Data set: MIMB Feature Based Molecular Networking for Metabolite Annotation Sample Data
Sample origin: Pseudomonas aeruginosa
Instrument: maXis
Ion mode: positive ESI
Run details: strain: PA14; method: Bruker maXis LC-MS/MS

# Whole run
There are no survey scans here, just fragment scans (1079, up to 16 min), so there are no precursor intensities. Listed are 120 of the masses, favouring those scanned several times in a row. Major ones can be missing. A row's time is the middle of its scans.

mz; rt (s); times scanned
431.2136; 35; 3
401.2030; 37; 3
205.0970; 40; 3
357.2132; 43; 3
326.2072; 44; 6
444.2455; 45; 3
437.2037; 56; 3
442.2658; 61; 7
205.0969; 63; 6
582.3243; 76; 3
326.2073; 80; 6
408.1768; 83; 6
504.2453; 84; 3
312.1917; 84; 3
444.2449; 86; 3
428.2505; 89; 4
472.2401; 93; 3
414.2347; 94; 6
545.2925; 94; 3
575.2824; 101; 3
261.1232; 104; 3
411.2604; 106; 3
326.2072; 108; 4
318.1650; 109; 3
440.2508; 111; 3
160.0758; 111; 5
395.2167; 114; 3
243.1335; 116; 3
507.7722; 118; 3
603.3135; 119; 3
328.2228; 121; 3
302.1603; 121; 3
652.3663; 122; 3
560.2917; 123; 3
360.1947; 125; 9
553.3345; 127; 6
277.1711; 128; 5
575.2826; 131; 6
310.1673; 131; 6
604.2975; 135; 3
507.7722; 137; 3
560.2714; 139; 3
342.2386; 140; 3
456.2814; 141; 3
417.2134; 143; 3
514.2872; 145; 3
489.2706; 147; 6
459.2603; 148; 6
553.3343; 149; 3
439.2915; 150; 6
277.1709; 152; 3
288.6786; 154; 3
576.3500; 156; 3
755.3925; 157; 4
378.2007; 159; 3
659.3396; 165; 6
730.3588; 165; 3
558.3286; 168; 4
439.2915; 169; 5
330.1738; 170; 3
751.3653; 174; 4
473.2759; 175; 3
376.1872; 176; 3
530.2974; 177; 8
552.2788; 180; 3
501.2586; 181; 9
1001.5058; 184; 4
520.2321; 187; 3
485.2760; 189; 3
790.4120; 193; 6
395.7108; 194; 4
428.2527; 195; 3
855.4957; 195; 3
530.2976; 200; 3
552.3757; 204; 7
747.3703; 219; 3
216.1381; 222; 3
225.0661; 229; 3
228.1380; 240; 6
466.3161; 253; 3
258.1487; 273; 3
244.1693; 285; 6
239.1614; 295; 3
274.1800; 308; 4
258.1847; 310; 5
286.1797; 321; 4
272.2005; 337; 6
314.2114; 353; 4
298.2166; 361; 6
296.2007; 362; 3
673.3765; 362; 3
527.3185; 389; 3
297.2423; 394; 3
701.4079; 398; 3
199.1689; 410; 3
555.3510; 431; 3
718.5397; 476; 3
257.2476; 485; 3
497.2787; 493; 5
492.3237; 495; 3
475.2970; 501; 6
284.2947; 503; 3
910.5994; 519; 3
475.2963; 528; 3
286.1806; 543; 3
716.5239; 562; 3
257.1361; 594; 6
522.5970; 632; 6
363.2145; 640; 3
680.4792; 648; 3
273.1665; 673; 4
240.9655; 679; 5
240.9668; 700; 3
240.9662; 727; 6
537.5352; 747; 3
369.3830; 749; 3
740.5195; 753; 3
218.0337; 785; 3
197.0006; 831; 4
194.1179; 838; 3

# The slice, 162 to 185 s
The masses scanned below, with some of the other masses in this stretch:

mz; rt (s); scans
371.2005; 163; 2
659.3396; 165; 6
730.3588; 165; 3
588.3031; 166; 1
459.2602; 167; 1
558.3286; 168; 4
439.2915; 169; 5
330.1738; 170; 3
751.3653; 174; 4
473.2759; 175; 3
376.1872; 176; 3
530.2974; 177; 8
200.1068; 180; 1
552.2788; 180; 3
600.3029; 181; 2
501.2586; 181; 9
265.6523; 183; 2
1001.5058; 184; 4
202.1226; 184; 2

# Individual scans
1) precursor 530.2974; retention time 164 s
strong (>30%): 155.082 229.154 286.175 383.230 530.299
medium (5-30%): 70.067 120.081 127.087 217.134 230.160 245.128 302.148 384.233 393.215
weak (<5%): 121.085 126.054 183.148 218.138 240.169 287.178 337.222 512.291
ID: C27H40N5O6+; most likely C27H39N5O6 as [M+H]+. No structure assigned. (p = 1.00). Class: Polypeptides.
Fragment ions: 120.081 C8H10N+; 127.087 C6H11N2O+; 155.082 C7H11N2O2+; 217.134 C13H17N2O+; 229.154 C11H21N2O3+; 245.128 C14H17N2O2+; 286.175 C13H24N3O4+; 337.222 C17H29N4O3+ (loss of C10H11NO3); 383.230 C18H31N4O5+ (loss of C9H9NO); 393.215 C19H29N4O5+ (loss of C8H11NO); 512.291 C27H38N5O5+ (loss of H2O); 530.299 C27H40N5O6+ (precursor)

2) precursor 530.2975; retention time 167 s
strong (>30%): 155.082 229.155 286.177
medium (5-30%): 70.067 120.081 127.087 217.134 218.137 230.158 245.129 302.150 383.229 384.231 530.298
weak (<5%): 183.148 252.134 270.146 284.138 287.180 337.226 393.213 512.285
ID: C27H40N5O6+; most likely C27H39N5O6 as [M+H]+. No structure assigned. (p = 1.00). Class: Polypeptides.
Fragment ions: 120.081 C8H10N+; 127.087 C6H11N2O+; 155.082 C7H11N2O2+; 217.134 C13H17N2O+; 229.155 C11H21N2O3+; 245.129 C14H17N2O2+; 284.138 C16H18N3O2+; 286.177 C13H24N3O4+; 302.150 C16H20N3O3+; 383.229 C18H31N4O5+ (loss of C9H9NO); 393.213 C19H29N4O5+ (loss of C8H11NO); 530.298 C27H40N5O6+ (precursor)

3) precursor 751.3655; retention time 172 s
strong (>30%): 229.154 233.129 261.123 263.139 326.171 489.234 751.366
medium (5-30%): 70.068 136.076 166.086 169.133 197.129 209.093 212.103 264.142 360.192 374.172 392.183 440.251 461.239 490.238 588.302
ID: Likely CC(C)C(NC(=O)C1CCCN1C(=O)C(N)Cc1ccc(O)cc1)C(=O)NC(CCC(=O)O)C(=O)N1CCCC1C(=O)NC(Cc1ccccc1)C(=O)O or a close isomer (C38H50N6O10, [M+H]+). (p = 0.76). Class: Carboxylic acids and derivatives.
Fragment ions: 136.076 C8H10NO+; 166.086 C9H12NO2+; 197.129 C10H17N2O2+; 209.093 C10H13N2O3+; 212.103 C9H14N3O3+; 233.129 C13H17N2O2+; 261.123 C14H17N2O3+; 263.139 C14H19N2O3+; 326.171 C15H24N3O5+; 360.192 C19H26N3O4+; 374.172 C19H24N3O5+; 392.183 C19H26N3O6+; 751.366 C38H51N6O10+ (precursor)

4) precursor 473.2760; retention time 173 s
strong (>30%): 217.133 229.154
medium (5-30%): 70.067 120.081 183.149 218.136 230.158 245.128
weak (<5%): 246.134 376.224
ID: C25H37N4O5+; most likely C25H36N4O5 as [M+H]+. No structure assigned. (p = 0.99). Class: Polypeptides.
Possible structures for C25H36N4O5 [M+H]+ (probability): 19% CCC(C)C(NC(=O)C1CCCN1C(=O)C(Cc1ccccc1)NC(=O)C1CCCN1)C(=O)O (in silico); 3% CC(C)CC(NC(=O)C1CCCN1C(=O)C(Cc1ccccc1)NC(=O)C1CCCN1)C(=O)O (in silico); 78% none of these
Fragment ions: 120.081 C8H10N+; 183.149 C10H19N2O+; 217.133 C13H17N2O+; 229.154 C11H21N2O3+; 245.128 C14H17N2O2+

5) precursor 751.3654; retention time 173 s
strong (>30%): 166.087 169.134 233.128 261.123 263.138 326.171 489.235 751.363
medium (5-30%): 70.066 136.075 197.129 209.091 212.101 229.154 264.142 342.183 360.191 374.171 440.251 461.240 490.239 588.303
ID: Likely CC(C)C(NC(=O)C1CCCN1C(=O)C(N)Cc1ccc(O)cc1)C(=O)NC(CCC(=O)O)C(=O)N1CCCC1C(=O)NC(Cc1ccccc1)C(=O)O or a close isomer (C38H50N6O10, [M+H]+). (p = 0.76).
Fragment ions: 70.066 C4H8N+; 166.087 C9H12NO2+; 169.134 C9H17N2O+; 197.129 C10H17N2O2+; 233.128 C13H17N2O2+; 261.123 C14H17N2O3+; 326.171 C15H24N3O5+; 374.171 C19H24N3O5+; 489.235 C24H33N4O7+; 588.303 C29H42N5O8+ (loss of C9H9NO2); 751.363 C38H51N6O10+ (precursor)

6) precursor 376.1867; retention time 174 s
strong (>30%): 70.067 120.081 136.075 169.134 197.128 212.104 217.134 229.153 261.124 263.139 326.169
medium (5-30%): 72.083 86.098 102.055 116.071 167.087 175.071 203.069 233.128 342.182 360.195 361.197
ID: By mass alone: 120.081 C8H10N+, 116.071 C5H10NO2+, 102.055 C4H8NO2+, 86.098 C5H12N+. Possible markers: 120.081 (phenylalanine immonium), 86.098 (leucine or isoleucine immonium).

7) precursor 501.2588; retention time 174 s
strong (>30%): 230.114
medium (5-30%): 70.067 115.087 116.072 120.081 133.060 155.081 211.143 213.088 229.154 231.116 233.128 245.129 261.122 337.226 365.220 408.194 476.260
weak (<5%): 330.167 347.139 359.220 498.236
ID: By mass alone: 120.081 C8H10N+, 115.087 C5H11N2O+.

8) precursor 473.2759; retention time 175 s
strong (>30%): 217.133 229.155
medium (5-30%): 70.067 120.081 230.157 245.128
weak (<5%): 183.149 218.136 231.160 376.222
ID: Composition C25H37N4O5+; not identified further. (p = 1.00). Class: Polypeptides.
Fragment ions: 120.081 C8H10N+; 217.133 C13H17N2O+; 229.155 C11H21N2O3+; 245.128 C14H17N2O2+

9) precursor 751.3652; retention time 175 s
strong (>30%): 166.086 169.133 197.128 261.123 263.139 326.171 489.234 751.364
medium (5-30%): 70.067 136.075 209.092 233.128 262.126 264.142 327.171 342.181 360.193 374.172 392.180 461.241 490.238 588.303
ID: Likely CC(C)C(NC(=O)C1CCCN1C(=O)C(N)Cc1ccc(O)cc1)C(=O)NC(CCC(=O)O)C(=O)N1CCCC1C(=O)NC(Cc1ccccc1)C(=O)O or a close isomer (C38H50N6O10, [M+H]+). (p = 0.78). Class: Carboxylic acids and derivatives.
Fragment ions: 136.075 C8H10NO+; 166.086 C9H12NO2+; 169.133 C9H17N2O+; 197.128 C10H17N2O2+; 209.092 C10H13N2O3+; 233.128 C13H17N2O2+; 263.139 C14H19N2O3+; 326.171 C15H24N3O5+; 327.171 C19H23N2O3+; 342.181 C19H24N3O3+; 360.193 C19H26N3O4+; 374.172 C19H24N3O5+; 588.303 C29H42N5O8+ (loss of C9H9NO2); 751.364 C38H51N6O10+ (precursor)

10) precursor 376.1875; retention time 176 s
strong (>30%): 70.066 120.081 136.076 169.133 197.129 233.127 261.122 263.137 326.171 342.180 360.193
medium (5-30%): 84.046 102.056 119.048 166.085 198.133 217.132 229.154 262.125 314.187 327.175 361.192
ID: By mass alone: 120.081 C8H10N+, 102.056 C4H8NO2+, 70.066 C4H8N+. Possible markers: 120.081 (phenylalanine immonium), 70.066 (proline immonium). Tentative formulas, best first: C19H26N3O5+ 0.17.

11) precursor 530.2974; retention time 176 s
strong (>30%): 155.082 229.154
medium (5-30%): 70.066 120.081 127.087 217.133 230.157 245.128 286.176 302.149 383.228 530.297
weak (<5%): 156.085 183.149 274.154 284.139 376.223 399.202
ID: C27H40N5O6+; most likely C27H39N5O6 as [M+H]+. No structure assigned. (p = 0.99).
Possible structures for C27H39N5O6 [M+H]+ (probability): 49% CCC(C)C(NC(=O)C1CCCN1C(=O)C(Cc1ccccc1)NC(=O)C1CCCN1C(=O)CN)C(=O)O; 21% CC(C)CC(NC(=O)C1CCCN1C(=O)C(Cc1ccccc1)NC(=O)C1CCCN1C(=O)CN)C(=O)O; 30% none of these
Fragment ions: 120.081 C8H10N+; 127.087 C6H11N2O+; 155.082 C7H11N2O2+; 217.133 C13H17N2O+; 229.154 C11H21N2O3+; 245.128 C14H17N2O2+; 284.139 C16H18N3O2+; 286.176 C13H24N3O4+; 302.149 C16H20N3O3+; 383.228 C18H31N4O5+ (loss of C9H9NO); 530.297 C27H40N5O6+ (precursor)

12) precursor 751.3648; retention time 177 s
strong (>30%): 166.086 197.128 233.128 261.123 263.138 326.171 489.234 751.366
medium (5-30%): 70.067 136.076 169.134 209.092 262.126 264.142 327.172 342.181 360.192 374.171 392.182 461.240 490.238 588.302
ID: Likely CC(C)C(NC(=O)C1CCCN1C(=O)C(N)Cc1ccc(O)cc1)C(=O)NC(CCC(=O)O)C(=O)N1CCCC1C(=O)NC(Cc1ccccc1)C(=O)O or a close isomer (C38H50N6O10, [M+H]+). (p = 0.78). Class: Carboxylic acids and derivatives.
Fragment ions: 136.076 C8H10NO+; 166.086 C9H12NO2+; 169.134 C9H17N2O+; 197.128 C10H17N2O2+; 209.092 C10H13N2O3+; 261.123 C14H17N2O3+; 326.171 C15H24N3O5+; 342.181 C19H24N3O3+; 360.192 C19H26N3O4+; 374.171 C19H24N3O5+; 392.182 C19H26N3O6+; 751.366 C38H51N6O10+ (precursor)

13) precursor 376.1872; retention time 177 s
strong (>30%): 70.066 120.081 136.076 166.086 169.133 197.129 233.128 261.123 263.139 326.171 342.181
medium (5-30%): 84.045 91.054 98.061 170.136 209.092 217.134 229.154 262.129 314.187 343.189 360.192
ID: By mass alone: 120.081 C8H10N+, 98.061 C5H8NO+, 91.054 C7H7+, 84.045 C4H6NO+. Possible markers: 120.081 (phenylalanine immonium). Tentative formulas, best first: C19H26N3O5+ 0.17.

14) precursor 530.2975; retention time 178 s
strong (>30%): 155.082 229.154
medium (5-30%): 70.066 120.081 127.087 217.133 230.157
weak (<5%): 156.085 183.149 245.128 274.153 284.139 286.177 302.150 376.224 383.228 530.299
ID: C27H40N5O6+; most likely C27H39N5O6 as [M+H]+. No structure assigned. (p = 1.00).
Possible structures for C27H39N5O6 [M+H]+ (probability): 49% CCC(C)C(NC(=O)C1CCCN1C(=O)C(Cc1ccccc1)NC(=O)C1CCCN1C(=O)CN)C(=O)O; 21% CC(C)CC(NC(=O)C1CCCN1C(=O)C(Cc1ccccc1)NC(=O)C1CCCN1C(=O)CN)C(=O)O; 30% none of these
Fragment ions: 70.066 C4H8N+; 120.081 C8H10N+; 127.087 C6H11N2O+; 155.082 C7H11N2O2+; 229.154 C11H21N2O3+; 284.139 C16H18N3O2+; 383.228 C18H31N4O5+ (loss of C9H9NO); 530.299 C27H40N5O6+ (precursor)

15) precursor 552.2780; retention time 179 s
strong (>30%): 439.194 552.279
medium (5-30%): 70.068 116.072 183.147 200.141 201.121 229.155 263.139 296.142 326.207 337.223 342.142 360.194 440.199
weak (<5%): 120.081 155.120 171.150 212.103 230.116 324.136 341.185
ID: This mass peaks at the same time as that of scan 1, and the two masses fit one molecule, C27H39N5O6, as [M+H]+ there and [M+Na]+ here. That would make the ion C27H39N5NaO6+.
Possible structures for C27H39N5O6 [M+Na]+ (probability): 43% CCC(C)C(NC(=O)C1CCCN1C(=O)C(Cc1ccccc1)NC(=O)C1CCCN1C(=O)CN)C(=O)O; 10% CC(C)CC(NC(=O)C1CCCN1C(=O)C(Cc1ccccc1)NC(=O)C1CCCN1C(=O)CN)C(=O)O; 47% none of these
Fragment ions: 120.081 C8H10N+; 171.150 C9H19N2O+; 183.147 C8H20N2NaO+; 201.121 C7H18N2NaO3+; 212.103 C9H14N3O3+; 229.155 C11H21N2O3+; 324.136 C18H18N3O3+; 439.194 C21H28N4NaO5+ (loss of C6H11NO); 552.279 C27H39N5NaO6+ (precursor)

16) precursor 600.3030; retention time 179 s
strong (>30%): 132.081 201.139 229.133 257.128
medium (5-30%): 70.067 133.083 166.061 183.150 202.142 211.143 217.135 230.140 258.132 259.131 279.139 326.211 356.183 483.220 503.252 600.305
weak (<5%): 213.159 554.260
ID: Ion formula probably C30H42N5O8+. The call may need more than this one scan. (p = 0.56).
Fragment ions: 132.081 C9H10N+; 166.061 C7H8N3O2+; 183.150 C10H19N2O+; 201.139 C13H17N2+; 217.135 C13H17N2O+; 229.133 C14H17N2O+; 279.139 C19H19O2+; 356.183 C16H26N3O6+; 503.252 C25H35N4O7+ (loss of C5H7NO); 554.260 C28H36N5O7+ (loss of C2H6O); 600.305 C30H42N5O8+ (precursor)

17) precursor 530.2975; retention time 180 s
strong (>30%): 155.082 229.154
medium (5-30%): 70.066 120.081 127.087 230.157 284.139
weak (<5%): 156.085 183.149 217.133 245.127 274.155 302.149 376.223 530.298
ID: C27H40N5O6+; most likely C27H39N5O6 as [M+H]+. No structure assigned. (p = 1.00).
Possible structures for C27H39N5O6 [M+H]+ (probability): 49% CCC(C)C(NC(=O)C1CCCN1C(=O)C(Cc1ccccc1)NC(=O)C1CCCN1C(=O)CN)C(=O)O; 21% CC(C)CC(NC(=O)C1CCCN1C(=O)C(Cc1ccccc1)NC(=O)C1CCCN1C(=O)CN)C(=O)O; 30% none of these
Fragment ions: 120.081 C8H10N+; 127.087 C6H11N2O+; 155.082 C7H11N2O2+; 217.133 C13H17N2O+; 229.154 C11H21N2O3+; 284.139 C16H18N3O2+; 302.149 C16H20N3O3+; 530.298 C27H40N5O6+ (precursor)

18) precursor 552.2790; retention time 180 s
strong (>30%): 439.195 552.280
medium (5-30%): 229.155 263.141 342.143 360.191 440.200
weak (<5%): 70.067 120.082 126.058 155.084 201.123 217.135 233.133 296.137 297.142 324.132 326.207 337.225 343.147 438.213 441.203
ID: This mass peaks at the same time as that of scan 1, and the two masses fit one molecule, C27H39N5O6, as [M+H]+ there and [M+Na]+ here. The ion is then C27H39N5NaO6+.
Possible structures for C27H39N5O6 [M+Na]+ (probability): 48% CCC(C)C(NC(=O)C1CCCN1C(=O)C(Cc1ccccc1)NC(=O)C1CCCN1C(=O)CN)C(=O)O; 11% CC(C)CC(NC(=O)C1CCCN1C(=O)C(Cc1ccccc1)NC(=O)C1CCCN1C(=O)CN)C(=O)O; 41% none of these
Fragment ions: 229.155 C11H21N2O3+; 439.195 C21H28N4NaO5+ (loss of C6H11NO); 552.280 C27H39N5NaO6+ (precursor)

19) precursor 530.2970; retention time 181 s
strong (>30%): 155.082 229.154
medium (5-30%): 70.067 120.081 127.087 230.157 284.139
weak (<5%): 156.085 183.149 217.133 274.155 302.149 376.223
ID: C27H40N5O6+; most likely C27H39N5O6 as [M+H]+. No structure assigned. (p = 1.00).
Possible structures for C27H39N5O6 [M+H]+ (probability): 49% CCC(C)C(NC(=O)C1CCCN1C(=O)C(Cc1ccccc1)NC(=O)C1CCCN1C(=O)CN)C(=O)O; 21% CC(C)CC(NC(=O)C1CCCN1C(=O)C(Cc1ccccc1)NC(=O)C1CCCN1C(=O)CN)C(=O)O; 30% none of these
Fragment ions: 120.081 C8H10N+; 127.087 C6H11N2O+; 155.082 C7H11N2O2+; 229.154 C11H21N2O3+; 284.139 C16H18N3O2+; 302.149 C16H20N3O3+

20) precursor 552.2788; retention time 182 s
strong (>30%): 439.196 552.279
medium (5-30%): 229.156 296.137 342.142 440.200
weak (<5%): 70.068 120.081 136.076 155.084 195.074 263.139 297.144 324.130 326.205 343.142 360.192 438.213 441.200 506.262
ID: This mass peaks at the same time as that of scan 1, and together they fit one molecule, C27H39N5O6, as [M+H]+ there and [M+Na]+ here. That would make the ion C27H39N5NaO6+.
Possible structures for C27H39N5O6 [M+Na]+ (probability): 48% CCC(C)C(NC(=O)C1CCCN1C(=O)C(Cc1ccccc1)NC(=O)C1CCCN1C(=O)CN)C(=O)O; 11% CC(C)CC(NC(=O)C1CCCN1C(=O)C(Cc1ccccc1)NC(=O)C1CCCN1C(=O)CN)C(=O)O; 41% none of these

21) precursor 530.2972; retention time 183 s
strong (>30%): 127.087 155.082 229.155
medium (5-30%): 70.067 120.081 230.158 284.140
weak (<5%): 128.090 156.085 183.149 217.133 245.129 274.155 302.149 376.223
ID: C27H40N5O6+; most likely C27H39N5O6 as [M+H]+. No structure assigned. (p = 1.00).
Possible structures for C27H39N5O6 [M+H]+ (probability): 49% CCC(C)C(NC(=O)C1CCCN1C(=O)C(Cc1ccccc1)NC(=O)C1CCCN1C(=O)CN)C(=O)O; 21% CC(C)CC(NC(=O)C1CCCN1C(=O)C(Cc1ccccc1)NC(=O)C1CCCN1C(=O)CN)C(=O)O; 30% none of these
Fragment ions: 120.081 C8H10N+; 127.087 C6H11N2O+; 155.082 C7H11N2O2+; 229.155 C11H21N2O3+; 284.140 C16H18N3O2+; 302.149 C16H20N3O3+

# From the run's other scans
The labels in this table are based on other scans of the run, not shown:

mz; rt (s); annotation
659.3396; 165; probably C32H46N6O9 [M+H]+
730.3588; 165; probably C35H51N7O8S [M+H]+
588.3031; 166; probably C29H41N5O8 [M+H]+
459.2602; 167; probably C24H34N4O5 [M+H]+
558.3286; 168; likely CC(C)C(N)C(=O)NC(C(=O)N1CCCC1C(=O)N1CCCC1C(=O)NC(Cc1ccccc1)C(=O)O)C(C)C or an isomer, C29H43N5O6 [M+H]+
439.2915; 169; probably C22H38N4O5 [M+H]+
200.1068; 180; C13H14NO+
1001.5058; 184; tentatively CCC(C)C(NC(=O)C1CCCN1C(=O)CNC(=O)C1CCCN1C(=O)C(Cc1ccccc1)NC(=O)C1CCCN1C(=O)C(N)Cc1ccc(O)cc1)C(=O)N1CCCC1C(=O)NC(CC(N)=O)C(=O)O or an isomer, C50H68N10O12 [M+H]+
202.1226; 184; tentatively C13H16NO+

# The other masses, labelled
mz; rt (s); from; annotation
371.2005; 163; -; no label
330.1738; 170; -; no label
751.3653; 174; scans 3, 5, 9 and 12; likely CC(C)C(NC(=O)C1CCCN1C(=O)C(N)Cc1ccc(O)cc1)C(=O)NC(CCC(=O)O)C(=O)N1CCCC1C(=O)NC(Cc1ccccc1)C(=O)O or an isomer, C38H50N6O10 [M+H]+
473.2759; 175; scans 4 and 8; probably C25H36N4O5 [M+H]+
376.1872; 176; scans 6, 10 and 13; no label
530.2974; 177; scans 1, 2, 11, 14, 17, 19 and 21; probably C27H39N5O6 [M+H]+
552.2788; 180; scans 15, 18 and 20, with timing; probably [M+Na]+ of the molecule that gives 530.2974 (C27H39N5O6)
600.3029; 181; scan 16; tentatively C30H42N5O8+
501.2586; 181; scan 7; no label
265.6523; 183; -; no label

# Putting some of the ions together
- At 177 s, 2 masses probably come from one molecule, C27H39N5O6: 530.2974 [M+H]+ and 552.2788 [M+Na]+.